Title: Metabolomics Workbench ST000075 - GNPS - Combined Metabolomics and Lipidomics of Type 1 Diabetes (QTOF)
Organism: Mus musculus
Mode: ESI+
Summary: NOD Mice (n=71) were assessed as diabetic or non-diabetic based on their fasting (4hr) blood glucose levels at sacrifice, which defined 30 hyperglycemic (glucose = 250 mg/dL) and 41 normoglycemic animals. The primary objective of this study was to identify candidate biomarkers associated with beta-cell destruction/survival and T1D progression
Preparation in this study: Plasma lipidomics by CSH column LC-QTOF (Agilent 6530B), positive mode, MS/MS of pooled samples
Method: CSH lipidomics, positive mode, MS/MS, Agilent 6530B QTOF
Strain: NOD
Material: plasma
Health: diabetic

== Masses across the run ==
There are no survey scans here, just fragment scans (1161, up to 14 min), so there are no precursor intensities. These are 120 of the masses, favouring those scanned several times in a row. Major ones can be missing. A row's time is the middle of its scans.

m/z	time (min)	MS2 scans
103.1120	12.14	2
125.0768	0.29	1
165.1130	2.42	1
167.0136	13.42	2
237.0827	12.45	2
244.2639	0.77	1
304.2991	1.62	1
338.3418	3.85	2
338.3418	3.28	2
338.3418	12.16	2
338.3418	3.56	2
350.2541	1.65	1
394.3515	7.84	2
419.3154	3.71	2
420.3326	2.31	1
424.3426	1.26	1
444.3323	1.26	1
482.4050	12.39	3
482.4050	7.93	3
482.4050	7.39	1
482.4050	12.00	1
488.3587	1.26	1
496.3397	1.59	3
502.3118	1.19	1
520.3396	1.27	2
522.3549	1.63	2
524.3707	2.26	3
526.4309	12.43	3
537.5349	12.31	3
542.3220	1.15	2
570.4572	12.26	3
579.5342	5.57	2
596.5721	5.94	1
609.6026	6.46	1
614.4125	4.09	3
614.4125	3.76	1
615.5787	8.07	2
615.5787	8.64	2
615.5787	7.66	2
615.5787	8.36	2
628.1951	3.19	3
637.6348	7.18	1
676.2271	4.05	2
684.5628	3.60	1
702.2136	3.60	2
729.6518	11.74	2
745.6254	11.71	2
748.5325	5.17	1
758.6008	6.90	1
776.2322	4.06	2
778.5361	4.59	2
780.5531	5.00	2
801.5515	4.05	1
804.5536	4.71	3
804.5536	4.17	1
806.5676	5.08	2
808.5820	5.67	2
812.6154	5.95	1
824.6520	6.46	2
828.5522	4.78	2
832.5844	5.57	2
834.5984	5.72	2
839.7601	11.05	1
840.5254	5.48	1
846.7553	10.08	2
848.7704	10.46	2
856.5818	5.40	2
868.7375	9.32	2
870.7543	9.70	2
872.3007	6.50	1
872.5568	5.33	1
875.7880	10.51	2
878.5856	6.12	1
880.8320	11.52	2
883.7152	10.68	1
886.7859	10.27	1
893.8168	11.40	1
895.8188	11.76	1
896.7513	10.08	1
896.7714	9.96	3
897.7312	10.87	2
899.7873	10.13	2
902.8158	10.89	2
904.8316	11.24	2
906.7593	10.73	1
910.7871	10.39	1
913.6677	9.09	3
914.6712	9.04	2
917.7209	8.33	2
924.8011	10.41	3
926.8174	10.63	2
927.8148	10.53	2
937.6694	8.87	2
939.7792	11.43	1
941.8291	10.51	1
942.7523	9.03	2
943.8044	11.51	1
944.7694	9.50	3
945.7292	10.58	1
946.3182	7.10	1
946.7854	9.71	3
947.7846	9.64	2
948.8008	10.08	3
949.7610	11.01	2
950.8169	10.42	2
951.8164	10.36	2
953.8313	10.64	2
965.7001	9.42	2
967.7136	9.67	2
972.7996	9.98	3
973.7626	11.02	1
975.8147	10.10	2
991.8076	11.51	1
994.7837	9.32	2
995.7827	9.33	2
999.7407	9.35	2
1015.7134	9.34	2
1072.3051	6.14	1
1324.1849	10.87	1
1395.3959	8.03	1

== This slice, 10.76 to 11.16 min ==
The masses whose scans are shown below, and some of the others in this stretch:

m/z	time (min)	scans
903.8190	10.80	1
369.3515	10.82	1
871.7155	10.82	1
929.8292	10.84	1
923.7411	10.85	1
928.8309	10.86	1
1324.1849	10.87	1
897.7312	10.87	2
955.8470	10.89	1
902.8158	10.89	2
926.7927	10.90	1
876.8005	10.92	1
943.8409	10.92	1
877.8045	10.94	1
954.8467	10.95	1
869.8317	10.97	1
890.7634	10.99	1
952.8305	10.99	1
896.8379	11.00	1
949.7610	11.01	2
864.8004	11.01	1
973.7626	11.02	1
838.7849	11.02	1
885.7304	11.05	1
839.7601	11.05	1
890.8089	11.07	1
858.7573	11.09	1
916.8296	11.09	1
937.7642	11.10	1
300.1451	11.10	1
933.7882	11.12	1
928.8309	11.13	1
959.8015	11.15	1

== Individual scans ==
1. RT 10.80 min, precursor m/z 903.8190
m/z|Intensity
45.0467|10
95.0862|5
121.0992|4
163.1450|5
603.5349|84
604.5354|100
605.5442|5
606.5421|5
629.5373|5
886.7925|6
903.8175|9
Tentative composition C57H108NO6+. What was isolated is the M+1 isotope of that ion.

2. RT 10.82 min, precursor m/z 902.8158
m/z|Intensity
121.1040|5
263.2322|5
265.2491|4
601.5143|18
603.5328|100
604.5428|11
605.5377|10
Level 3: TG 54:3 | C57H104O6 | [M+NH4]+. Only the total of carbons and double bonds is known.
Assigned peaks: 603.5328 C39H71O4+; 604.5428 C39H72O4+•

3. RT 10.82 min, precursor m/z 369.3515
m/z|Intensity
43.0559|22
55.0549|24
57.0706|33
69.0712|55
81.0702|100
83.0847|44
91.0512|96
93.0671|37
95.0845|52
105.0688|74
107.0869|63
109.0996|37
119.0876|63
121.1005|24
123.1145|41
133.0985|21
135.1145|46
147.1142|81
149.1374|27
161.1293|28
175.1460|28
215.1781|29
The ion is C27H45+. This scan alone may not settle the call. Some main peaks are unassigned, so the spectrum may be mixed.

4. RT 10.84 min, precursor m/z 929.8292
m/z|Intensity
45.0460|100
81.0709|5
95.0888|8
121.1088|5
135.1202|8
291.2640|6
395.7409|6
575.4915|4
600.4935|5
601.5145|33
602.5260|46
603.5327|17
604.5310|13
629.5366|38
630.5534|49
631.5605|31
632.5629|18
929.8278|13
Tentative composition C58H109N2O6+. Another ion of the same compound would help confirm this. Estimated probability 0.68.
Assigned peaks: 291.2640 C15H35N2O3+; 601.5145 C34H69N2O6+; 602.5260 C39H70O4+•; 629.5366 C40H71NO4+•; 631.5605 C36H75N2O6+; 632.5629 C40H74NO4+; 929.8278 C58H109N2O6+ (precursor)

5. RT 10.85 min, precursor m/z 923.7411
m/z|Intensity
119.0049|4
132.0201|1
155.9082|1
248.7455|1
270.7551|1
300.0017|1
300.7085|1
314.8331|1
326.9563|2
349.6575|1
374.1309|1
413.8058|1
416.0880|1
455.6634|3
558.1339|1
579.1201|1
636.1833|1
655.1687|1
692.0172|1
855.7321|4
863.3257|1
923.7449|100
Tentative composition C57H104KO6+. Another ion of the same compound would help confirm this.

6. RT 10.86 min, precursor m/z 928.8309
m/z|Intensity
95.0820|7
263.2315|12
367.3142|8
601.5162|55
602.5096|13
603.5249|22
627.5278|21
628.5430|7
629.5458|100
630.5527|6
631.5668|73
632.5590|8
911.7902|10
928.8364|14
[M+NH4]+ of TG 56:4, C59H106O6 (rule-based lipid annotation).
Assigned peaks: 601.5162 C39H69O4+; 631.5668 C41H75O4+; 632.5590 C40H74NO4+; 928.8364 C59H110NO6+ (precursor)

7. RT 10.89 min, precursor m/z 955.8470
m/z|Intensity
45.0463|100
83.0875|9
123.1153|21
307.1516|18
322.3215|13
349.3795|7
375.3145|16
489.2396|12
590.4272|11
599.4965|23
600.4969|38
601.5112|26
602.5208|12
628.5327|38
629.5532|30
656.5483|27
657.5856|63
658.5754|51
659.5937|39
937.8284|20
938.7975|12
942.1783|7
Tentative composition C61H112NO6+. What was isolated is the M+1 isotope of that ion.

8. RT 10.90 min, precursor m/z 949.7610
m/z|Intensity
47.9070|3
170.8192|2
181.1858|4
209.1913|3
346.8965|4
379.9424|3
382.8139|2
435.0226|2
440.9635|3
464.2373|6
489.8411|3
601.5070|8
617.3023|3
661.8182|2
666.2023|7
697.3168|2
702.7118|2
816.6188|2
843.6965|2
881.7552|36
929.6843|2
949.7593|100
Tentative composition C59H106KO6+.
Assigned peaks: 843.6965 C55H96KO3+; 881.7552 C57H101O6+ (C2H5K lost); 949.7593 C59H106KO6+ (precursor)

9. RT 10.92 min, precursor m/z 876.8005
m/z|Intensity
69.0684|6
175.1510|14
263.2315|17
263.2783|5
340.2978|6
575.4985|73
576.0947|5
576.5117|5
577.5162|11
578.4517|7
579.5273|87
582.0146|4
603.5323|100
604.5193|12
Level 3: TG 52:2 | C55H102O6 | [M+NH4]+. Only the total of carbons and double bonds is known.
Assigned peaks: 577.5162 C37H69O4+; 603.5323 C39H71O4+

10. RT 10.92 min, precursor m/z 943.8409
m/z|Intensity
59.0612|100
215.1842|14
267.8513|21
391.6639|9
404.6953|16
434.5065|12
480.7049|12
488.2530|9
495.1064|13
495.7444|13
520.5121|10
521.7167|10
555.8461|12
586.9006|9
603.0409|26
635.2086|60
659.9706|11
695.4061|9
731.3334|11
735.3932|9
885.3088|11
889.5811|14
Tentative composition C59H111N2O6+. Another ion of the same compound would help confirm this. Some main peaks are unassigned, so the spectrum may be mixed.

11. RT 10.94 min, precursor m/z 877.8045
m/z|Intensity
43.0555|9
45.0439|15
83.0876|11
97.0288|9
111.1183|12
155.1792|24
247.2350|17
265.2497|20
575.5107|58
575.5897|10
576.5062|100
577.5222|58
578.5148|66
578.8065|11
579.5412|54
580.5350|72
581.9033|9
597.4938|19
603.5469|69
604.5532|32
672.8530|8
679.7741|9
Tentative composition C55H106NO6+. What was isolated is the M+1 isotope of that ion.

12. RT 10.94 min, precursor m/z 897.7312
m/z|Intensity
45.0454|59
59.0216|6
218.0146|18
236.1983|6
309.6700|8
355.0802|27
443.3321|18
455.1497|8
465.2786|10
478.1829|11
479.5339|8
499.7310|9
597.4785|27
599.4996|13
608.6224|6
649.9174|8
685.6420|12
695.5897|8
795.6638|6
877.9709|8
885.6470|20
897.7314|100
Appears at about the same time as scan 9, and together they fit one molecule, C55H102O6, as [M+NH4]+ there and [M+K]+ here. That would make the ion C55H102KO6+.

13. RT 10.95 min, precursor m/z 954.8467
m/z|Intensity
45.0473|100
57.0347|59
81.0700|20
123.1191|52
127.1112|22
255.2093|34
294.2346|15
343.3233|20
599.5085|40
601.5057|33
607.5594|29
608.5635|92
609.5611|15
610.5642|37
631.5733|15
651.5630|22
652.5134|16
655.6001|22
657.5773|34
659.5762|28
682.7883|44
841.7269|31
The ion is C61H112NO6+. Estimated probability 0.97.
Assigned peaks: 81.0700 C6H9+; 127.1112 C8H15O+; 255.2093 C19H27+; 294.2346 C22H30+•; 343.3233 C24H41N+•; 601.5057 C38H67NO4+•; 608.5635 C38H74NO4+; 609.5611 C42H73O2+; 655.6001 C44H79O3+; 841.7269 C54H97O6+

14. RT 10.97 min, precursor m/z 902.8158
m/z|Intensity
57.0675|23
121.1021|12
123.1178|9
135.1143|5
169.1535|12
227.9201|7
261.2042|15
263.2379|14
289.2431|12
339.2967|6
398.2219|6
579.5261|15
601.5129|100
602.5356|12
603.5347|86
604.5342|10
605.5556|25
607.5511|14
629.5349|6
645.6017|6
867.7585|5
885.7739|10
[M+NH4]+ of TG 54:3, C57H104O6 (rule-based lipid annotation).
Assigned peaks: 263.2379 C18H31O+; 602.5356 C35H72NO6+; 603.5347 C39H71O4+; 645.6017 C39H81O6+

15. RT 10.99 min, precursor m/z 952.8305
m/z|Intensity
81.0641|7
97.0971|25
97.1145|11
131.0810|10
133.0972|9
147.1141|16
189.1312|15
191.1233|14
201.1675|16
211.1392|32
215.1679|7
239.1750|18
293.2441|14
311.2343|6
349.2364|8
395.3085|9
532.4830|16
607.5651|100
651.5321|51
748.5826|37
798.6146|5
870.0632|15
triacylglycerol; TG 58:6; C61H106O6; [M+NH4]+. Only the total of carbons and double bonds is known.
Assigned peaks: 349.2364 C21H33O4+; 532.4830 C35H64O3+•; 607.5651 C39H75O4+; 651.5321 C43H71O4+

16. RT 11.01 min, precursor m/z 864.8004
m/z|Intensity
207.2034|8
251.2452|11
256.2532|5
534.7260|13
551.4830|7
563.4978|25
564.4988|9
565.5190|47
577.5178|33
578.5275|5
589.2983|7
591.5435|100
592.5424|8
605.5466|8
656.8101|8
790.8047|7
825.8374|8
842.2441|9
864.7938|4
The ion is C54H106NO6+.

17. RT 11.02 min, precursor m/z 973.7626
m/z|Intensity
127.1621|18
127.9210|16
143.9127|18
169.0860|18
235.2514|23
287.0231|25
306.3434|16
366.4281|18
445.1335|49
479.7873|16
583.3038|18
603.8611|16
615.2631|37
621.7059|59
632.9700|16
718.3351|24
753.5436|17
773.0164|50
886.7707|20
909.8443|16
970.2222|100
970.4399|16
Comes out with scan 15, and together they fit one molecule, C61H106O6, as [M+NH4]+ there and [M+K]+ here. That would make the ion C61H106KO6+.

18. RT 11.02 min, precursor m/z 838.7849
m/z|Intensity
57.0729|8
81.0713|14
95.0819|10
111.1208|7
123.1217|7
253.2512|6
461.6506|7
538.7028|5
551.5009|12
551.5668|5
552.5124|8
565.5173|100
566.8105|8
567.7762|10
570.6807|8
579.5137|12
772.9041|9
[M+NH4]+ of TG 49:0, C52H100O6 (rule-based lipid annotation). Sum composition; the individual chains are not resolved.
Assigned peaks: 253.2512 C17H33O+; 551.5009 C35H67O4+; 565.5173 C36H69O4+

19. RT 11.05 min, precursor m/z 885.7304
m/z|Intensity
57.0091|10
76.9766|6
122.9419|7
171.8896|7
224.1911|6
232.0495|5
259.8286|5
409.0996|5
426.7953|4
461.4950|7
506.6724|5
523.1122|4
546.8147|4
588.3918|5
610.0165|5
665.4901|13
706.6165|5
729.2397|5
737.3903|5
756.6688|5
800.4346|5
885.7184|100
The ion is C54H102KO6+. Another ion of the same compound would help confirm this.

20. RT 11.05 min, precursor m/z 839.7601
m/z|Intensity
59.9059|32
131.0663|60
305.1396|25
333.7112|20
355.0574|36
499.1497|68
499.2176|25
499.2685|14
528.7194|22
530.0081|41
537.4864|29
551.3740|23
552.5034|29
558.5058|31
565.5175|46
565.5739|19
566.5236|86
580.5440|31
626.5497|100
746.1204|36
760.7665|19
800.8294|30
No confident match or formula.

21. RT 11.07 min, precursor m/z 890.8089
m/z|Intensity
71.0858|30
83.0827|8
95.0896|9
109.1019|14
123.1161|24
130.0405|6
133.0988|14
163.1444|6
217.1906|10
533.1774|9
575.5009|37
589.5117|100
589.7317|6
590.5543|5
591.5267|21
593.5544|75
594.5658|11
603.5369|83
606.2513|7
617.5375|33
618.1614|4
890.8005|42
Small ions: 123.1161 C9H15+, 109.1019 C8H13+, 71.0858 C5H11+.

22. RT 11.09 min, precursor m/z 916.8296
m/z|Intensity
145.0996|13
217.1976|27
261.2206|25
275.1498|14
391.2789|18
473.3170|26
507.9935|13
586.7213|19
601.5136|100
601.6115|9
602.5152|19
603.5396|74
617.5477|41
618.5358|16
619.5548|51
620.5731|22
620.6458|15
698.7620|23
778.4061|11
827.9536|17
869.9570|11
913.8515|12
Tentative composition C58H110NO6+.

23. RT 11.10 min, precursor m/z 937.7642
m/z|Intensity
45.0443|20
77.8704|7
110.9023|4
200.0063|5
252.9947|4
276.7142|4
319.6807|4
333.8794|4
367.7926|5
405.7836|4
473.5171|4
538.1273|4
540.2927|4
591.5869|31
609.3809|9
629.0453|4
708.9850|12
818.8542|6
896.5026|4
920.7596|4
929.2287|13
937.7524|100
Tentative composition C58H106KO6+. Another ion of the same compound would help confirm this.

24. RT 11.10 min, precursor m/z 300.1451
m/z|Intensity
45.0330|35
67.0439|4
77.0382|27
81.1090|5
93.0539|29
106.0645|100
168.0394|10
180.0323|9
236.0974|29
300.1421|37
Small ions: 106.0645 C7H8N+, 93.0539 C3H9O3+, 77.0382 C6H5+, 45.0330 C2H5O+. Candidate ion formulas, none certain: C14H22NO6+ 0.22.

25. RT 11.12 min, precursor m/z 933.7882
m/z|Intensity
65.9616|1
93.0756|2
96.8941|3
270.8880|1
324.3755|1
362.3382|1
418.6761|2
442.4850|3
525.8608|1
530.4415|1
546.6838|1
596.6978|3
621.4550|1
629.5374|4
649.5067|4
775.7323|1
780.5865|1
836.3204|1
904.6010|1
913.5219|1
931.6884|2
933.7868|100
The ion is C59H106NaO6+. Another ion of the same compound would help confirm this.

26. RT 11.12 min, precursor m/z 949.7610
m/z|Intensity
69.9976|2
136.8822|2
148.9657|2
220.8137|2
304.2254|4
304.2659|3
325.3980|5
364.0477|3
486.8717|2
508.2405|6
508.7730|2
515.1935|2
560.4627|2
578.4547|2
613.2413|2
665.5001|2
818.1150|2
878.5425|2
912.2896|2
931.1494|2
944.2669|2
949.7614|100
The ion is C59H106KO6+. Another ion of the same compound would help confirm this.

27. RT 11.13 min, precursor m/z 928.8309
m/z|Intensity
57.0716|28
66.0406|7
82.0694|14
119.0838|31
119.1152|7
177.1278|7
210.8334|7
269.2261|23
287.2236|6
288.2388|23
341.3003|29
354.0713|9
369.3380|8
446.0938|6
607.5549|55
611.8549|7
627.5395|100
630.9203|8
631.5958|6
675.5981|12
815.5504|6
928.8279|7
The ion is C59H110NO6+.

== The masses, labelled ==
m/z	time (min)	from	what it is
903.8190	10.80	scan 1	perhaps an isotope peak of C57H108NO6+
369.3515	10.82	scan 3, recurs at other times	probably C27H45+ (the spectrum may be mixed) (perhaps background, or a peak's tail)
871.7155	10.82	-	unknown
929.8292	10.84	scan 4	tentatively C58H109N2O6+
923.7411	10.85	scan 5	tentatively C57H104KO6+
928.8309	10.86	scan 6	TG 56:4, C59H106O6 [M+NH4]+
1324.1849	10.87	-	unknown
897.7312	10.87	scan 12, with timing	probably [M+K]+ of the molecule that gives 876.8005 (TG 52:2)
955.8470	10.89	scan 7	perhaps an isotope peak of C61H112NO6+
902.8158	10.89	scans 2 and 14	TG 54:3, C57H104O6 [M+NH4]+
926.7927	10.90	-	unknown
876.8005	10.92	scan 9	TG 52:2, C55H102O6 [M+NH4]+
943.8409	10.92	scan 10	tentatively C59H111N2O6+ (the spectrum may be mixed)
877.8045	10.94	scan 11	perhaps an isotope peak of C55H106NO6+
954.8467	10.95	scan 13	C61H112NO6+
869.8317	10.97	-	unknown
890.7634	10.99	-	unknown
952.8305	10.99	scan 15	TG 58:6, C61H106O6 [M+NH4]+
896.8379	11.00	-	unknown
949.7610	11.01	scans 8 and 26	tentatively C59H106KO6+
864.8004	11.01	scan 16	probably C54H106NO6+
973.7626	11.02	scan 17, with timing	probably [M+K]+ of the molecule that gives 952.8305 (TG 58:6)
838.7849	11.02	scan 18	TG 49:0, C52H100O6 [M+NH4]+
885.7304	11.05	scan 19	probably C54H102KO6+
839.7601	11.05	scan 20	unknown
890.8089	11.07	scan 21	unknown
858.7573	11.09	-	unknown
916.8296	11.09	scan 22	tentatively C58H110NO6+
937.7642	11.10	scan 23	tentatively C58H106KO6+
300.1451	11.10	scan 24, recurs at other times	unknown (perhaps background, or a peak's tail)
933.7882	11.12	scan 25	probably C59H106NaO6+
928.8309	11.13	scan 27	probably C59H110NO6+
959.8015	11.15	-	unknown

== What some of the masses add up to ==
- At 10.92 min, 2 masses probably come from one molecule, TG 52:2 (C55H102O6): 876.8005 [M+NH4]+ and 897.7312 [M+K]+.
- At 10.99 min, 2 masses probably come from one molecule, TG 58:6 (C61H106O6): 952.8305 [M+NH4]+ and 973.7626 [M+K]+.